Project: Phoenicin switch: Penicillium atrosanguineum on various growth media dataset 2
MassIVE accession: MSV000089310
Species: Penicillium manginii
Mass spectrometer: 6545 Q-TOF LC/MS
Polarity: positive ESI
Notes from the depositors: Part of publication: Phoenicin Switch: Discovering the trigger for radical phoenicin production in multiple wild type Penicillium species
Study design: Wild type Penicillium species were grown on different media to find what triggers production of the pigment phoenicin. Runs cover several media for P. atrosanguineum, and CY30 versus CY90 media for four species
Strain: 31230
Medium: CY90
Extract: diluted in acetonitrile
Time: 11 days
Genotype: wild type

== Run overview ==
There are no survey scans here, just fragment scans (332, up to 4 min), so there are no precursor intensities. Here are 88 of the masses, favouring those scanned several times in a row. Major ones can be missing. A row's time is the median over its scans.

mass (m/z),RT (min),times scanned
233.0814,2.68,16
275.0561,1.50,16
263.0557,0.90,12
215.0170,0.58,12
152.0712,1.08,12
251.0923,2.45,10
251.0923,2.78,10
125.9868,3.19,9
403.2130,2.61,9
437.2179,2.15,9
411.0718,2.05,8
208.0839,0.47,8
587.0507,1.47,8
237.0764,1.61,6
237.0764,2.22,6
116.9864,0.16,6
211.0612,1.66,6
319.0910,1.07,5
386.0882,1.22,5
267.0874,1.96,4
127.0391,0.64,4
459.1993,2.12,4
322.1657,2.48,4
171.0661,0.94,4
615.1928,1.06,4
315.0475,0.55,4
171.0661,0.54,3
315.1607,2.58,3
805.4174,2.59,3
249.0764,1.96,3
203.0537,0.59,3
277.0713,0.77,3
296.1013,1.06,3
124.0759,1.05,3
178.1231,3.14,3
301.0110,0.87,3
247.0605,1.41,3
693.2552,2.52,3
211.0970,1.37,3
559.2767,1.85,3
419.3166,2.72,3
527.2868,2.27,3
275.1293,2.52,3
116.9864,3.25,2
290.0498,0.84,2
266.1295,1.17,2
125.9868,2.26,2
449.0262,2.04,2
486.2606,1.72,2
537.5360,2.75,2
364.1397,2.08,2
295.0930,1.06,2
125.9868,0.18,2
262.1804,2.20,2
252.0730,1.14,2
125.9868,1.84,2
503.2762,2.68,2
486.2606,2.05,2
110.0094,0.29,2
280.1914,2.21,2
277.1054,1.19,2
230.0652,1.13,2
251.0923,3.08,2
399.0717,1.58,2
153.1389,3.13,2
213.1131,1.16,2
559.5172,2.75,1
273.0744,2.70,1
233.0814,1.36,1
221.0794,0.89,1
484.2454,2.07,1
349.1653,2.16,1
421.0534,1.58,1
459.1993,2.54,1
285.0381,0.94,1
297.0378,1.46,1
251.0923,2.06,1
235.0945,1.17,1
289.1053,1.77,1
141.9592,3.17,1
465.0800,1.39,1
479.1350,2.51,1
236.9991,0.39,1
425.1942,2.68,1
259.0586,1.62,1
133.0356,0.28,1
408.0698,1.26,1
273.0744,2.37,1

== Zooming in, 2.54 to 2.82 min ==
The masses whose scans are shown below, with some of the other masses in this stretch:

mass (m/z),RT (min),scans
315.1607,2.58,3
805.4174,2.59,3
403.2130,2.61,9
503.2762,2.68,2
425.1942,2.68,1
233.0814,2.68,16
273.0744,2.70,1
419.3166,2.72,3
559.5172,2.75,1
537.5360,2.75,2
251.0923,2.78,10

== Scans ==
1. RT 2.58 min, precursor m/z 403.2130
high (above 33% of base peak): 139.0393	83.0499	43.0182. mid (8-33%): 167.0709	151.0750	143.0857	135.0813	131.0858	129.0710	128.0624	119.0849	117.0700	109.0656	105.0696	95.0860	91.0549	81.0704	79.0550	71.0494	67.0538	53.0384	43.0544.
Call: Composition C23H31O6+; not identified further. Estimated probability 1.00. Class: Pyrans.
Annotated peaks: m/z 43.0182 C2H3O+; m/z 43.0544 C3H7+; m/z 53.0384 C4H5+; m/z 67.0538 C5H7+; m/z 71.0494 C4H7O+; m/z 79.0550 C6H7+; m/z 81.0704 C6H9+; m/z 83.0499 C5H7O+; m/z 91.0549 C7H7+; m/z 95.0860 C7H11+; m/z 105.0696 C8H9+; m/z 109.0656 C7H9O+; m/z 117.0700 C9H9+; m/z 119.0849 C9H11+; m/z 129.0710 C10H9+; m/z 131.0858 C10H11+; m/z 135.0813 C9H11O+; m/z 139.0393 C7H7O3+; m/z 143.0857 C11H11+; m/z 151.0750 C9H11O2+; m/z 167.0709 C9H11O3+

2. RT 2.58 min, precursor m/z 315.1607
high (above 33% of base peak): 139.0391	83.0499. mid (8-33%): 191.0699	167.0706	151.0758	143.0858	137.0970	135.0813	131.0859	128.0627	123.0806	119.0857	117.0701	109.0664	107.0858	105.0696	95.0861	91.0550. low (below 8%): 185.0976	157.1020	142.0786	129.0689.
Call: Composition C19H23O4+; not identified further. Possibly formed in the source. Estimated probability 0.99.
Annotated peaks: m/z 83.0499 C5H7O+; m/z 91.0550 C7H7+; m/z 95.0861 C7H11+; m/z 105.0696 C8H9+; m/z 107.0858 C8H11+; m/z 109.0664 C7H9O+; m/z 117.0701 C9H9+ (C10H14O4 lost); m/z 119.0857 C9H11+ (C10H12O4 lost); m/z 123.0806 C8H11O+ (C11H12O3 lost); m/z 129.0689 C10H9+ (C9H14O4 lost); m/z 131.0859 C10H11+ (C9H12O4 lost); m/z 135.0813 C9H11O+ (C10H12O3 lost); m/z 137.0970 C9H13O+ (C10H10O3 lost); m/z 139.0391 C7H7O3+ (C12H16O lost); m/z 143.0858 C11H11+ (C8H12O4 lost); m/z 151.0758 C9H11O2+ (C10H12O2 lost); m/z 157.1020 C12H13+ (C7H10O4 lost); m/z 167.0706 C9H11O3+ (C10H12O lost); m/z 185.0976 C13H13O+ (C6H10O3 lost); m/z 191.0699 C11H11O3+ (C8H12O lost)

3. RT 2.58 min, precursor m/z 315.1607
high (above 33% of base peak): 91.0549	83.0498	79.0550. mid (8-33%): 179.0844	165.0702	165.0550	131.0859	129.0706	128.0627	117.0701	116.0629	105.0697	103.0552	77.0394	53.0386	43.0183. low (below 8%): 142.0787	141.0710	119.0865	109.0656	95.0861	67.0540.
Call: Best ion formula, uncertain: C19H23O4+. Possibly formed in the source. Estimated probability 0.50.
Annotated peaks: m/z 43.0183 C2H3O+; m/z 53.0386 C4H5+; m/z 67.0540 C5H7+; m/z 77.0394 C6H5+; m/z 79.0550 C6H7+; m/z 83.0498 C5H7O+; m/z 91.0549 C7H7+; m/z 95.0861 C7H11+; m/z 103.0552 C8H7+; m/z 105.0697 C8H9+; m/z 109.0656 C7H9O+; m/z 117.0701 C9H9+ (C10H14O4 lost); m/z 119.0865 C9H11+ (C10H12O4 lost); m/z 129.0706 C10H9+ (C9H14O4 lost); m/z 131.0859 C10H11+ (C9H12O4 lost); m/z 141.0710 C11H9+ (C8H14O4 lost); m/z 165.0550 C9H9O3+ (C10H14O lost); m/z 165.0702 C13H9+ (C6H14O4 lost); m/z 179.0844 C14H11+ (C5H12O4 lost)

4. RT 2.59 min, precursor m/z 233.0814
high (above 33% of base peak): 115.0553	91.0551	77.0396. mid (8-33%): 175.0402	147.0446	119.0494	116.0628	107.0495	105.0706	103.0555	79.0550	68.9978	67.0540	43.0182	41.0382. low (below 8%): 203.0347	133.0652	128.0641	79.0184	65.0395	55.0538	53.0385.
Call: Likely formula C13H12O4 ([M+H]+, ion C13H13O4+). Estimated probability 0.81.
Annotated peaks: m/z 41.0382 C3H5+ (C10H8O4 lost); m/z 43.0182 C2H3O+ (C11H10O3 lost); m/z 53.0385 C4H5+ (C9H8O4 lost); m/z 55.0538 C4H7+ (C9H6O4 lost); m/z 65.0395 C5H5+ (C8H8O4 lost); m/z 67.0540 C5H7+ (C8H6O4 lost); m/z 68.9978 C3HO2+ (C10H12O2 lost); m/z 77.0396 C6H5+ (C7H8O4 lost); m/z 79.0184 C5H3O+ (C8H10O3 lost); m/z 79.0550 C6H7+ (C7H6O4 lost); m/z 91.0551 C7H7+ (C6H6O4 lost); m/z 103.0555 C8H7+ (C5H6O4 lost); m/z 105.0706 C8H9+ (C5H4O4 lost); m/z 107.0495 C7H7O+ (C6H6O3 lost); m/z 115.0553 C9H7+ (C4H6O4 lost); m/z 119.0494 C8H7O+ (C5H6O3 lost); m/z 133.0652 C9H9O+ (C4H4O3 lost); m/z 147.0446 C9H7O2+ (C4H6O2 lost); m/z 175.0402 C10H7O3+ (C3H6O lost); m/z 203.0347 C11H7O4+ (C2H6 lost)

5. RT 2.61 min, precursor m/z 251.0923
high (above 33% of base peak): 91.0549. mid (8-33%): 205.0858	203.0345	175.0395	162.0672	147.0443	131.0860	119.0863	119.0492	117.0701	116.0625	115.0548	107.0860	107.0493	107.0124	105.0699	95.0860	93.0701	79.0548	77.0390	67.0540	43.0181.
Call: [M+H]+ of C13H14O5: Citrinin, CC1=C2C(=COC(C)C2C)C(O)=C(C(=O)O)C1=O. Estimated probability 0.99. Class: Benzopyrans.
Annotated peaks: m/z 43.0181 C2H3O+; m/z 67.0540 C5H7+ (C8H8O5 lost); m/z 77.0390 C6H5+ (C7H10O5 lost); m/z 79.0548 C6H7+ (C7H8O5 lost); m/z 91.0549 C7H7+ (C6H8O5 lost); m/z 93.0701 C7H9+ (C6H6O5 lost); m/z 95.0860 C7H11+ (C6H4O5 lost); m/z 105.0699 C8H9+ (C5H6O5 lost); m/z 107.0493 C7H7O+ (C6H8O4 lost); m/z 107.0860 C8H11+ (C5H4O5 lost); m/z 115.0548 C9H7+ (C4H8O5 lost); m/z 117.0701 C9H9+ (C4H6O5 lost); m/z 119.0492 C8H7O+ (C5H8O4 lost); m/z 119.0863 C9H11+ (C4H4O5 lost); m/z 131.0860 C10H11+ (C3H4O5 lost); m/z 147.0443 C9H7O2+ (C4H8O3 lost); m/z 175.0395 C10H7O3+ (C3H8O2 lost); m/z 203.0345 C11H7O4+; m/z 205.0858 C12H13O3+ (CH2O2 lost)
Structure candidates for C13H14O5 [M+H]+, most likely first: 0.99 Citrinin, CC1=C2C(=COC(C)C2C)C(O)=C(C(=O)O)C1=O; 0.01 other

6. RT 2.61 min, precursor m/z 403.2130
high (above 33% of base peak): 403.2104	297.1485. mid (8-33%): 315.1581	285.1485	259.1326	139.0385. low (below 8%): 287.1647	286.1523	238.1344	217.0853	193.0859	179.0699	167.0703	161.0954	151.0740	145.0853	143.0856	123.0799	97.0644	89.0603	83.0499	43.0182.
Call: Composition C23H31O6+; not identified further. Estimated probability 1.00. Class: Pyrans.
Annotated peaks: m/z 43.0182 C2H3O+; m/z 83.0499 C5H7O+; m/z 97.0644 C6H9O+; m/z 123.0799 C8H11O+; m/z 139.0385 C7H7O3+; m/z 143.0856 C11H11+; m/z 145.0853 C7H13O3+; m/z 151.0740 C9H11O2+; m/z 161.0954 C11H13O+; m/z 167.0703 C9H11O3+; m/z 179.0699 C10H11O3+; m/z 193.0859 C11H13O3+; m/z 217.0853 C13H13O3+ (C10H18O3 lost); m/z 259.1326 C16H19O3+ (C7H12O3 lost); m/z 285.1485 C18H21O3+ (C5H10O3 lost); m/z 287.1647 C18H23O3+ (C5H8O3 lost); m/z 297.1485 C19H21O3+ (C4H10O3 lost); m/z 315.1581 C19H23O4+ (C4H8O2 lost); m/z 403.2104 precursor

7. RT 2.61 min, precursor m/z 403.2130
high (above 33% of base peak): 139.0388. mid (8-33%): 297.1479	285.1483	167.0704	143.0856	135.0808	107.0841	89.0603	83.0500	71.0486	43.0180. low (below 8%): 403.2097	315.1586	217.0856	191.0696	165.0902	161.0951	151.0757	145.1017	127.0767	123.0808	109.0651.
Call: Composition C23H31O6+; not identified further. Estimated probability 1.00.
Annotated peaks: m/z 43.0180 C2H3O+; m/z 71.0486 C4H7O+; m/z 83.0500 C5H7O+; m/z 107.0841 C8H11+; m/z 109.0651 C7H9O+; m/z 123.0808 C8H11O+; m/z 127.0767 C7H11O2+; m/z 135.0808 C9H11O+; m/z 139.0388 C7H7O3+; m/z 143.0856 C11H11+; m/z 145.1017 C11H13+; m/z 151.0757 C9H11O2+; m/z 161.0951 C11H13O+; m/z 165.0902 C10H13O2+; m/z 167.0704 C9H11O3+; m/z 191.0696 C11H11O3+; m/z 217.0856 C13H13O3+ (C10H18O3 lost); m/z 285.1483 C18H21O3+ (C5H10O3 lost); m/z 297.1479 C19H21O3+ (C4H10O3 lost); m/z 315.1586 C19H23O4+ (C4H8O2 lost); m/z 403.2097 precursor

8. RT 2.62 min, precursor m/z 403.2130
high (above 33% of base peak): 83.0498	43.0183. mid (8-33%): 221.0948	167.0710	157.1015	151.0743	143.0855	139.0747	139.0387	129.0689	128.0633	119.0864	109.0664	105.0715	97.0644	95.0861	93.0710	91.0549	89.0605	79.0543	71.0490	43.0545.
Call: Composition C23H31O6+; not identified further. Estimated probability 1.00. Class: Pyrans.
Annotated peaks: m/z 43.0183 C2H3O+; m/z 43.0545 C3H7+; m/z 71.0490 C4H7O+; m/z 79.0543 C6H7+; m/z 83.0498 C5H7O+; m/z 91.0549 C7H7+; m/z 93.0710 C7H9+; m/z 95.0861 C7H11+; m/z 97.0644 C6H9O+; m/z 119.0864 C9H11+; m/z 129.0689 C10H9+; m/z 139.0387 C7H7O3+; m/z 139.0747 C8H11O2+; m/z 143.0855 C11H11+; m/z 151.0743 C9H11O2+; m/z 157.1015 C12H13+; m/z 167.0710 C9H11O3+; m/z 221.0948 C16H13O+

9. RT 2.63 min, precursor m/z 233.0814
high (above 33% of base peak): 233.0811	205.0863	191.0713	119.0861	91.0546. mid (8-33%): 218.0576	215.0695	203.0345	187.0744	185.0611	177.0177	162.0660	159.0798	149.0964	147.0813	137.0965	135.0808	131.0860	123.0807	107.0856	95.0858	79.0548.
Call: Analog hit: Citrinin | CC1=C2C(=COC(C)C2C)C(O)=C(C(=O)O)C1=O | [M+H]+ | delta -18.0106 | -H2O. That gives C13H13O4+. Reads as water lost: an anhydro form, or an in-source dehydration ion of the same compound.
Annotated peaks: m/z 79.0548 C6H7+ (C7H6O4 lost); m/z 91.0546 C7H7+ (C6H6O4 lost); m/z 119.0861 C9H11+ (C4H2O4 lost); m/z 131.0860 C10H11+ (C3H2O4 lost); m/z 135.0808 C9H11O+ (C4H2O3 lost); m/z 147.0813 C10H11O+ (C3H2O3 lost); m/z 149.0964 C10H13O+ (C3O3 lost); m/z 159.0798 C11H11O+ (C2H2O3 lost); m/z 177.0177 C9H5O4+ (C4H8 lost); m/z 185.0611 C12H9O2+ (CH4O2 lost); m/z 187.0744 C12H11O2+ (CH2O2 lost); m/z 191.0713 C11H11O3+ (C2H2O lost); m/z 203.0345 C11H7O4+ (C2H6 lost); m/z 205.0863 C12H13O3+ (CO lost); m/z 215.0695 C13H11O3+ (H2O lost); m/z 233.0811 precursor

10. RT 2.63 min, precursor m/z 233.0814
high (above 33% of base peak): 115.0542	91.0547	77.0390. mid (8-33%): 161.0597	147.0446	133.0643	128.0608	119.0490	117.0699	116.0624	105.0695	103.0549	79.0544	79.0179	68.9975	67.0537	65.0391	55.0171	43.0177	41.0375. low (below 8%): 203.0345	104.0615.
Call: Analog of Citrinin (CC1=c2c(C)c(O)c(C(=O)O)c(O)c2=COC1C); mass difference -18.0106, -H2O. Ion formula C13H13O4+. Most simply water lost: an anhydro form, or an in-source dehydration ion of the same compound, position undetermined. The scaffold is a hypothesis.
Annotated peaks: m/z 65.0391 C5H5+ (C8H8O4 lost); m/z 67.0537 C5H7+ (C8H6O4 lost); m/z 68.9975 C3HO2+ (C10H12O2 lost); m/z 77.0390 C6H5+ (C7H8O4 lost); m/z 79.0179 C5H3O+ (C8H10O3 lost); m/z 79.0544 C6H7+ (C7H6O4 lost); m/z 91.0547 C7H7+ (C6H6O4 lost); m/z 103.0549 C8H7+ (C5H6O4 lost); m/z 105.0695 C8H9+ (C5H4O4 lost); m/z 115.0542 C9H7+ (C4H6O4 lost); m/z 117.0699 C9H9+ (C4H4O4 lost); m/z 119.0490 C8H7O+ (C5H6O3 lost); m/z 133.0643 C9H9O+ (C4H4O3 lost); m/z 147.0446 C9H7O2+ (C4H6O2 lost); m/z 161.0597 C10H9O2+ (C3H4O2 lost); m/z 203.0345 C11H7O4+ (C2H6 lost)

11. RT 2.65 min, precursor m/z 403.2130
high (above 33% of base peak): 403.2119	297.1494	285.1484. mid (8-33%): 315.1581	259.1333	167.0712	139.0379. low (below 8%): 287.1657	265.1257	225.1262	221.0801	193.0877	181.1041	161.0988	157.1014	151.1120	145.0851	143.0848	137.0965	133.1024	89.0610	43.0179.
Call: Composition C23H31O6+; not identified further. Estimated probability 1.00. Class: Pyrans.
Annotated peaks: m/z 43.0179 C2H3O+; m/z 133.1024 C10H13+; m/z 137.0965 C9H13O+; m/z 139.0379 C7H7O3+; m/z 143.0848 C11H11+; m/z 145.0851 C7H13O3+; m/z 151.1120 C10H15O+; m/z 157.1014 C12H13+; m/z 167.0712 C9H11O3+; m/z 221.0801 C12H13O4+ (C11H18O2 lost); m/z 225.1262 C16H17O+ (C7H14O5 lost); m/z 259.1333 C16H19O3+ (C7H12O3 lost); m/z 285.1484 C18H21O3+ (C5H10O3 lost); m/z 287.1657 C18H23O3+ (C5H8O3 lost); m/z 297.1494 C19H21O3+ (C4H10O3 lost); m/z 315.1581 C19H23O4+ (C4H8O2 lost); m/z 403.2119 precursor

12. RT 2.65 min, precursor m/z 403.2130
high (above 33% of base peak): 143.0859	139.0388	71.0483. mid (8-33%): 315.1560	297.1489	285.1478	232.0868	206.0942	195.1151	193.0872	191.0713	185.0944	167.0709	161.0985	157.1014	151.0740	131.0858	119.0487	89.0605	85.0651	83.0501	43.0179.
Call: Composition C23H31O6+; not identified further. Estimated probability 1.00.
Annotated peaks: m/z 43.0179 C2H3O+; m/z 71.0483 C4H7O+; m/z 83.0501 C5H7O+; m/z 85.0651 C5H9O+; m/z 119.0487 C8H7O+; m/z 131.0858 C10H11+; m/z 139.0388 C7H7O3+; m/z 143.0859 C11H11+; m/z 151.0740 C9H11O2+; m/z 157.1014 C12H13+; m/z 167.0709 C9H11O3+; m/z 185.0944 C13H13O+; m/z 191.0713 C11H11O3+; m/z 193.0872 C11H13O3+; m/z 195.1151 C15H15+; m/z 285.1478 C18H21O3+ (C5H10O3 lost); m/z 297.1489 C19H21O3+ (C4H10O3 lost); m/z 315.1560 C19H23O4+ (C4H8O2 lost)

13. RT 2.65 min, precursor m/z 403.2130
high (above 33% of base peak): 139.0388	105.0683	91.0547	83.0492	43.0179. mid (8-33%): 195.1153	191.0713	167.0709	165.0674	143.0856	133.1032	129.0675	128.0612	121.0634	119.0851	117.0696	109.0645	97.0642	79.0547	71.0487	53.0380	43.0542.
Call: Composition C23H31O6+; not identified further. Estimated probability 1.00. Class: Pyrans.
Annotated peaks: m/z 43.0179 C2H3O+; m/z 43.0542 C3H7+; m/z 53.0380 C4H5+; m/z 71.0487 C4H7O+; m/z 79.0547 C6H7+; m/z 83.0492 C5H7O+; m/z 91.0547 C7H7+; m/z 97.0642 C6H9O+; m/z 105.0683 C8H9+; m/z 109.0645 C7H9O+; m/z 117.0696 C9H9+; m/z 119.0851 C9H11+; m/z 121.0634 C8H9O+; m/z 139.0388 C7H7O3+; m/z 143.0856 C11H11+; m/z 167.0709 C9H11O3+; m/z 191.0713 C11H11O3+; m/z 195.1153 C15H15+

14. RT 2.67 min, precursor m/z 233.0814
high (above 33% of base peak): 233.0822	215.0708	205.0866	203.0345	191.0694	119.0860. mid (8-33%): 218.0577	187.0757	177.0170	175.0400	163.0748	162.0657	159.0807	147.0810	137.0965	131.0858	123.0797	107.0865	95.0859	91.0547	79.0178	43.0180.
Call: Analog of Citrinin (CC1=C2C(=COC(C)C2C)C(O)=C(C(=O)O)C1=O); mass difference -18.0106, -H2O. Ion formula C13H13O4+. Most simply water lost: an anhydro form, or an in-source dehydration ion of the same compound, position undetermined. The link is tentative.
Annotated peaks: m/z 79.0178 C5H3O+ (C8H10O3 lost); m/z 91.0547 C7H7+ (C6H6O4 lost); m/z 119.0860 C9H11+ (C4H2O4 lost); m/z 131.0858 C10H11+ (C3H2O4 lost); m/z 147.0810 C10H11O+ (C3H2O3 lost); m/z 159.0807 C11H11O+ (C2H2O3 lost); m/z 163.0748 C10H11O2+ (C3H2O2 lost); m/z 175.0400 C10H7O3+ (C3H6O lost); m/z 177.0170 C9H5O4+ (C4H8 lost); m/z 187.0757 C12H11O2+ (CH2O2 lost); m/z 191.0694 C11H11O3+ (C2H2O lost); m/z 203.0345 C11H7O4+ (C2H6 lost); m/z 205.0866 C12H13O3+ (CO lost); m/z 215.0708 C13H11O3+ (H2O lost); m/z 233.0822 precursor

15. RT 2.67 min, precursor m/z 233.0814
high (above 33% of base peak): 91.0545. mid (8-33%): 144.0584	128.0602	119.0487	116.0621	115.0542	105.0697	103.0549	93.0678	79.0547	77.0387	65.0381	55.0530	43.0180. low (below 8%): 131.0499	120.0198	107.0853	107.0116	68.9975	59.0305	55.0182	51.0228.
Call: Best ion formula, uncertain: C13H13O4+. Estimated probability 0.81.
Annotated peaks: m/z 43.0180 C2H3O+ (C11H10O3 lost); m/z 51.0228 C4H3+ (C9H10O4 lost); m/z 55.0182 C3H3O+ (C10H10O3 lost); m/z 55.0530 C4H7+ (C9H6O4 lost); m/z 65.0381 C5H5+ (C8H8O4 lost); m/z 68.9975 C3HO2+ (C10H12O2 lost); m/z 77.0387 C6H5+ (C7H8O4 lost); m/z 79.0547 C6H7+ (C7H6O4 lost); m/z 91.0545 C7H7+ (C6H6O4 lost); m/z 93.0678 C7H9+ (C6H4O4 lost); m/z 103.0549 C8H7+ (C5H6O4 lost); m/z 105.0697 C8H9+ (C5H4O4 lost); m/z 115.0542 C9H7+ (C4H6O4 lost); m/z 119.0487 C8H7O+ (C5H6O3 lost); m/z 131.0499 C9H7O+ (C4H6O3 lost)

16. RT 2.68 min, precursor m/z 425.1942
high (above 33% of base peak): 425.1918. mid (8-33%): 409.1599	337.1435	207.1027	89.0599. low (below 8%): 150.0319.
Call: [M+Na]+ of C23H30O6; probably Citreoviridin, COc1cc(=O)oc(C=CC=CC=CC(C)=CC2(C)OC(C)C(C)(O)C2O)c1C or a near isomer. This ion alone may not settle the call. Estimated probability 0.75.
Annotated peaks: m/z 207.1027 C12H15O3+; m/z 409.1599 C22H26NaO6+ (CH4 lost); m/z 425.1918 precursor

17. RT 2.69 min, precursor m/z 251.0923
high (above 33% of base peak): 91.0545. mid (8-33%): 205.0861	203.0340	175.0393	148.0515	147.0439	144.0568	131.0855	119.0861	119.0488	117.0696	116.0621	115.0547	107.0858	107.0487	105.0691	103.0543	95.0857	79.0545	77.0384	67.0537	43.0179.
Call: Composition C13H15O5+; not identified further. Estimated probability 0.99. Class: Benzopyrans.
Annotated peaks: m/z 43.0179 C2H3O+; m/z 67.0537 C5H7+ (C8H8O5 lost); m/z 77.0384 C6H5+ (C7H10O5 lost); m/z 79.0545 C6H7+ (C7H8O5 lost); m/z 91.0545 C7H7+ (C6H8O5 lost); m/z 95.0857 C7H11+ (C6H4O5 lost); m/z 103.0543 C8H7+ (C5H8O5 lost); m/z 105.0691 C8H9+ (C5H6O5 lost); m/z 107.0487 C7H7O+ (C6H8O4 lost); m/z 107.0858 C8H11+ (C5H4O5 lost); m/z 115.0547 C9H7+ (C4H8O5 lost); m/z 117.0696 C9H9+ (C4H6O5 lost); m/z 119.0488 C8H7O+ (C5H8O4 lost); m/z 119.0861 C9H11+ (C4H4O5 lost); m/z 131.0855 C10H11+ (C3H4O5 lost); m/z 147.0439 C9H7O2+ (C4H8O3 lost); m/z 175.0393 C10H7O3+ (C3H8O2 lost); m/z 203.0340 C11H7O4+; m/z 205.0861 C12H13O3+ (CH2O2 lost)

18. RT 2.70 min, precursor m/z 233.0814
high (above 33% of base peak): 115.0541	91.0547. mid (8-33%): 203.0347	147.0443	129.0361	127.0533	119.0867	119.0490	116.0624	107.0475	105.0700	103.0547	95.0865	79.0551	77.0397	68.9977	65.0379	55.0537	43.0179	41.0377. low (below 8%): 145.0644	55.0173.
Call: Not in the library, but it fragments like Citrinin (CC1=c2c(C)c(O)c(C(=O)O)c(O)c2=COC1C) offset by -18.0106 = -H2O. That gives C13H13O4+. Treat the relationship as a lead only.
Annotated peaks: m/z 65.0379 C5H5+ (C8H8O4 lost); m/z 68.9977 C3HO2+ (C10H12O2 lost); m/z 77.0397 C6H5+ (C7H8O4 lost); m/z 79.0551 C6H7+ (C7H6O4 lost); m/z 91.0547 C7H7+ (C6H6O4 lost); m/z 103.0547 C8H7+ (C5H6O4 lost); m/z 105.0700 C8H9+ (C5H4O4 lost); m/z 107.0475 C7H7O+ (C6H6O3 lost); m/z 115.0541 C9H7+ (C4H6O4 lost); m/z 119.0490 C8H7O+ (C5H6O3 lost); m/z 119.0867 C9H11+ (C4H2O4 lost); m/z 127.0533 C10H7+ (C3H6O4 lost); m/z 145.0644 C10H9O+ (C3H4O3 lost); m/z 147.0443 C9H7O2+ (C4H6O2 lost); m/z 203.0347 C11H7O4+ (C2H6 lost)

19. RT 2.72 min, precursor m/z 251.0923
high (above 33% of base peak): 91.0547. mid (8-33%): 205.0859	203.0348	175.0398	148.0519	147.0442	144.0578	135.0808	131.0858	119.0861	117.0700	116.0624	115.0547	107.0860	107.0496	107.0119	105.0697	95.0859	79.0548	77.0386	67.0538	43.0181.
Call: Composition C13H15O5+; not identified further. Estimated probability 0.99. Class: Benzopyrans.
Annotated peaks: m/z 43.0181 C2H3O+; m/z 67.0538 C5H7+ (C8H8O5 lost); m/z 77.0386 C6H5+ (C7H10O5 lost); m/z 79.0548 C6H7+ (C7H8O5 lost); m/z 91.0547 C7H7+ (C6H8O5 lost); m/z 95.0859 C7H11+ (C6H4O5 lost); m/z 105.0697 C8H9+ (C5H6O5 lost); m/z 107.0496 C7H7O+ (C6H8O4 lost); m/z 107.0860 C8H11+ (C5H4O5 lost); m/z 115.0547 C9H7+ (C4H8O5 lost); m/z 117.0700 C9H9+ (C4H6O5 lost); m/z 119.0861 C9H11+ (C4H4O5 lost); m/z 131.0858 C10H11+ (C3H4O5 lost); m/z 135.0808 C9H11O+ (C4H4O4 lost); m/z 147.0442 C9H7O2+ (C4H8O3 lost); m/z 175.0398 C10H7O3+ (C3H8O2 lost); m/z 203.0348 C11H7O4+; m/z 205.0859 C12H13O3+ (CH2O2 lost)

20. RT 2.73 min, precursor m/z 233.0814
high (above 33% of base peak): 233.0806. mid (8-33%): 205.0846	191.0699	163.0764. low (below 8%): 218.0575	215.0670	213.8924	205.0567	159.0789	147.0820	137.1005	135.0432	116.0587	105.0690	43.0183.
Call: Best ion formula, uncertain: C13H13O4+. Estimated probability 0.75.
Annotated peaks: m/z 43.0183 C2H3O+ (C11H10O3 lost); m/z 105.0690 C8H9+ (C5H4O4 lost); m/z 135.0432 C8H7O2+ (C5H6O2 lost); m/z 159.0789 C11H11O+ (C2H2O3 lost); m/z 163.0764 C10H11O2+ (C3H2O2 lost); m/z 191.0699 C11H11O3+ (C2H2O lost); m/z 205.0846 C12H13O3+ (CO lost); m/z 233.0806 precursor
Structure candidates for C13H12O4 [M+H]+, most likely first: 0.23 6-acetyl-7-hydroxy-4,8-dimethyl-2H-chromen-2-one, CC(=O)c1cc2c(C)cc(=O)oc2c(C)c1O; 0.10 Teasperin, CC1CC(=O)C2=C1Oc1cc(O)cc(O)c1C2; 0.05 1-(4-acetyl-5-methoxy-1-benzofuran-2-yl)ethanone, COc1ccc2oc(C(C)=O)cc2c1C(C)=O; 0.62 other

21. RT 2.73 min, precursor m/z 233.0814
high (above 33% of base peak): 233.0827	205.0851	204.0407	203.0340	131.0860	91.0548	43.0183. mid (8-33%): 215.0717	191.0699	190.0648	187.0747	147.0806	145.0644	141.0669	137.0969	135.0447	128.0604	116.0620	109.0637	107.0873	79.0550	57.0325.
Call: Composition C13H13O4+; not identified further. Estimated probability 1.00.
Annotated peaks: m/z 43.0183 C2H3O+ (C11H10O3 lost); m/z 57.0325 C3H5O+ (C10H8O3 lost); m/z 79.0550 C6H7+ (C7H6O4 lost); m/z 91.0548 C7H7+ (C6H6O4 lost); m/z 109.0637 C7H9O+ (C6H4O3 lost); m/z 131.0860 C10H11+ (C3H2O4 lost); m/z 135.0447 C8H7O2+ (C5H6O2 lost); m/z 145.0644 C10H9O+ (C3H4O3 lost); m/z 147.0806 C10H11O+ (C3H2O3 lost); m/z 187.0747 C12H11O2+ (CH2O2 lost); m/z 191.0699 C11H11O3+ (C2H2O lost); m/z 203.0340 C11H7O4+ (C2H6 lost); m/z 205.0851 C12H13O3+ (CO lost); m/z 215.0717 C13H11O3+ (H2O lost); m/z 233.0827 precursor

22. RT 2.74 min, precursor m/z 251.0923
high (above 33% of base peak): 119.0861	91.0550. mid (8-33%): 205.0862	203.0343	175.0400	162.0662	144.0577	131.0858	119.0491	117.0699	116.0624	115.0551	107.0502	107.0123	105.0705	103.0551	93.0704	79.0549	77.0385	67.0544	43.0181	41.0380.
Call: Composition C13H15O5+; not identified further. Estimated probability 0.99. Class: Benzopyrans.
Annotated peaks: m/z 41.0380 C3H5+; m/z 43.0181 C2H3O+; m/z 67.0544 C5H7+ (C8H8O5 lost); m/z 77.0385 C6H5+ (C7H10O5 lost); m/z 79.0549 C6H7+ (C7H8O5 lost); m/z 91.0550 C7H7+ (C6H8O5 lost); m/z 93.0704 C7H9+ (C6H6O5 lost); m/z 103.0551 C8H7+ (C5H8O5 lost); m/z 105.0705 C8H9+ (C5H6O5 lost); m/z 107.0502 C7H7O+ (C6H8O4 lost); m/z 115.0551 C9H7+ (C4H8O5 lost); m/z 117.0699 C9H9+ (C4H6O5 lost); m/z 119.0491 C8H7O+ (C5H8O4 lost); m/z 119.0861 C9H11+ (C4H4O5 lost); m/z 131.0858 C10H11+ (C3H4O5 lost); m/z 175.0400 C10H7O3+ (C3H8O2 lost); m/z 203.0343 C11H7O4+; m/z 205.0862 C12H13O3+ (CH2O2 lost)

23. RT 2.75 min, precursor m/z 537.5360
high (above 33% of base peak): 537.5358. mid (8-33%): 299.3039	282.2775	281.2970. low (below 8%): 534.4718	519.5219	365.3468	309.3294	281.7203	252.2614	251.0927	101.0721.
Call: Likely formula C34H68N2O2 ([M+H]+, ion C34H69N2O2+). Estimated probability 0.97. Class: Fatty Acyls.
Annotated peaks: m/z 101.0721 C4H9N2O+; m/z 281.2970 C18H37N2+; m/z 282.2775 C18H36NO+; m/z 299.3039 C18H39N2O+; m/z 519.5219 C34H67N2O+ (H2O lost); m/z 537.5358 precursor
Structure candidates for C34H68N2O2 [M+H]+, most likely first: 0.46 N-[2-(hexadecanoylamino)ethyl]hexadecanamide, CCCCCCCCCCCCCCCC(=O)NCCNC(=O)CCCCCCCCCCCCCCC; 0.03 2-hexyl-N-[2-(2-hexyldecanoylamino)ethyl]decanamide, CCCCCCCCC(CCCCCC)C(=O)NCCNC(=O)C(CCCCCC)CCCCCCCC; 0.51 other

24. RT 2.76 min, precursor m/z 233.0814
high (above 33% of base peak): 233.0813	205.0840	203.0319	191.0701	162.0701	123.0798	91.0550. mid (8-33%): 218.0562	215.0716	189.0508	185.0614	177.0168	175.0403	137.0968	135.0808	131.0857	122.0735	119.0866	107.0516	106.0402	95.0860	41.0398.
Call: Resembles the [M+H]+ spectrum of Citrinin (CC1=C2C(=COC(C)C2C)C(O)=C(C(=O)O)C1=O, m/z 251.0914); the precursor differs by -H2O. That gives C13H13O4+. Treat the relationship as a lead only.
Annotated peaks: m/z 91.0550 C7H7+ (C6H6O4 lost); m/z 119.0866 C9H11+ (C4H2O4 lost); m/z 131.0857 C10H11+ (C3H2O4 lost); m/z 135.0808 C9H11O+ (C4H2O3 lost); m/z 175.0403 C10H7O3+ (C3H6O lost); m/z 177.0168 C9H5O4+ (C4H8 lost); m/z 191.0701 C11H11O3+ (C2H2O lost); m/z 203.0319 C11H7O4+ (C2H6 lost); m/z 205.0840 C12H13O3+ (CO lost); m/z 215.0716 C13H11O3+ (H2O lost); m/z 233.0813 precursor

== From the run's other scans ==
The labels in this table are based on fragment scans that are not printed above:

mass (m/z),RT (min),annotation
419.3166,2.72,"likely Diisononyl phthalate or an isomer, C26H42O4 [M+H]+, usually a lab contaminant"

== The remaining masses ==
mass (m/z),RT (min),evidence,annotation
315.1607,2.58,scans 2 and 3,C19H23O4+
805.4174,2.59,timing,probably [2M+H]+ of the molecule that gives 425.1942 (likely Citreoviridin or an isomer)
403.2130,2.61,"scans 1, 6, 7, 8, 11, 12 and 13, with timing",probably [M+H]+ of the molecule that gives 425.1942 (likely Citreoviridin or an isomer)
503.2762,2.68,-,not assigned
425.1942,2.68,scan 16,"likely Citreoviridin or an isomer, C23H30O6 [M+Na]+"
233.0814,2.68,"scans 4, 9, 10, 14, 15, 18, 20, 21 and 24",probably C13H12O4 [M+H]+
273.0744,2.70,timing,probably [M+Na]+ of the molecule that gives 251.0923 (Citrinin)
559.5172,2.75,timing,probably [M+Na]+ of the molecule that gives 537.5360 (C34H68N2O2)
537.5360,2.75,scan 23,probably C34H68N2O2 [M+H]+
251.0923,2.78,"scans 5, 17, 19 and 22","Citrinin, C13H14O5 [M+H]+"

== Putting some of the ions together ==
- At 2.68 min, 3 masses probably come from one molecule, likely Citreoviridin or an isomer (C23H30O6): 425.1942 [M+Na]+, 403.2130 [M+H]+ and 805.4174 [2M+H]+.
- At 2.75 min, 2 masses probably come from one molecule, C34H68N2O2: 537.5360 [M+H]+ and 559.5172 [M+Na]+.
- At 2.78 min, 2 masses probably come from one molecule, Citrinin (C13H14O5): 251.0923 [M+H]+ and 273.0744 [M+Na]+.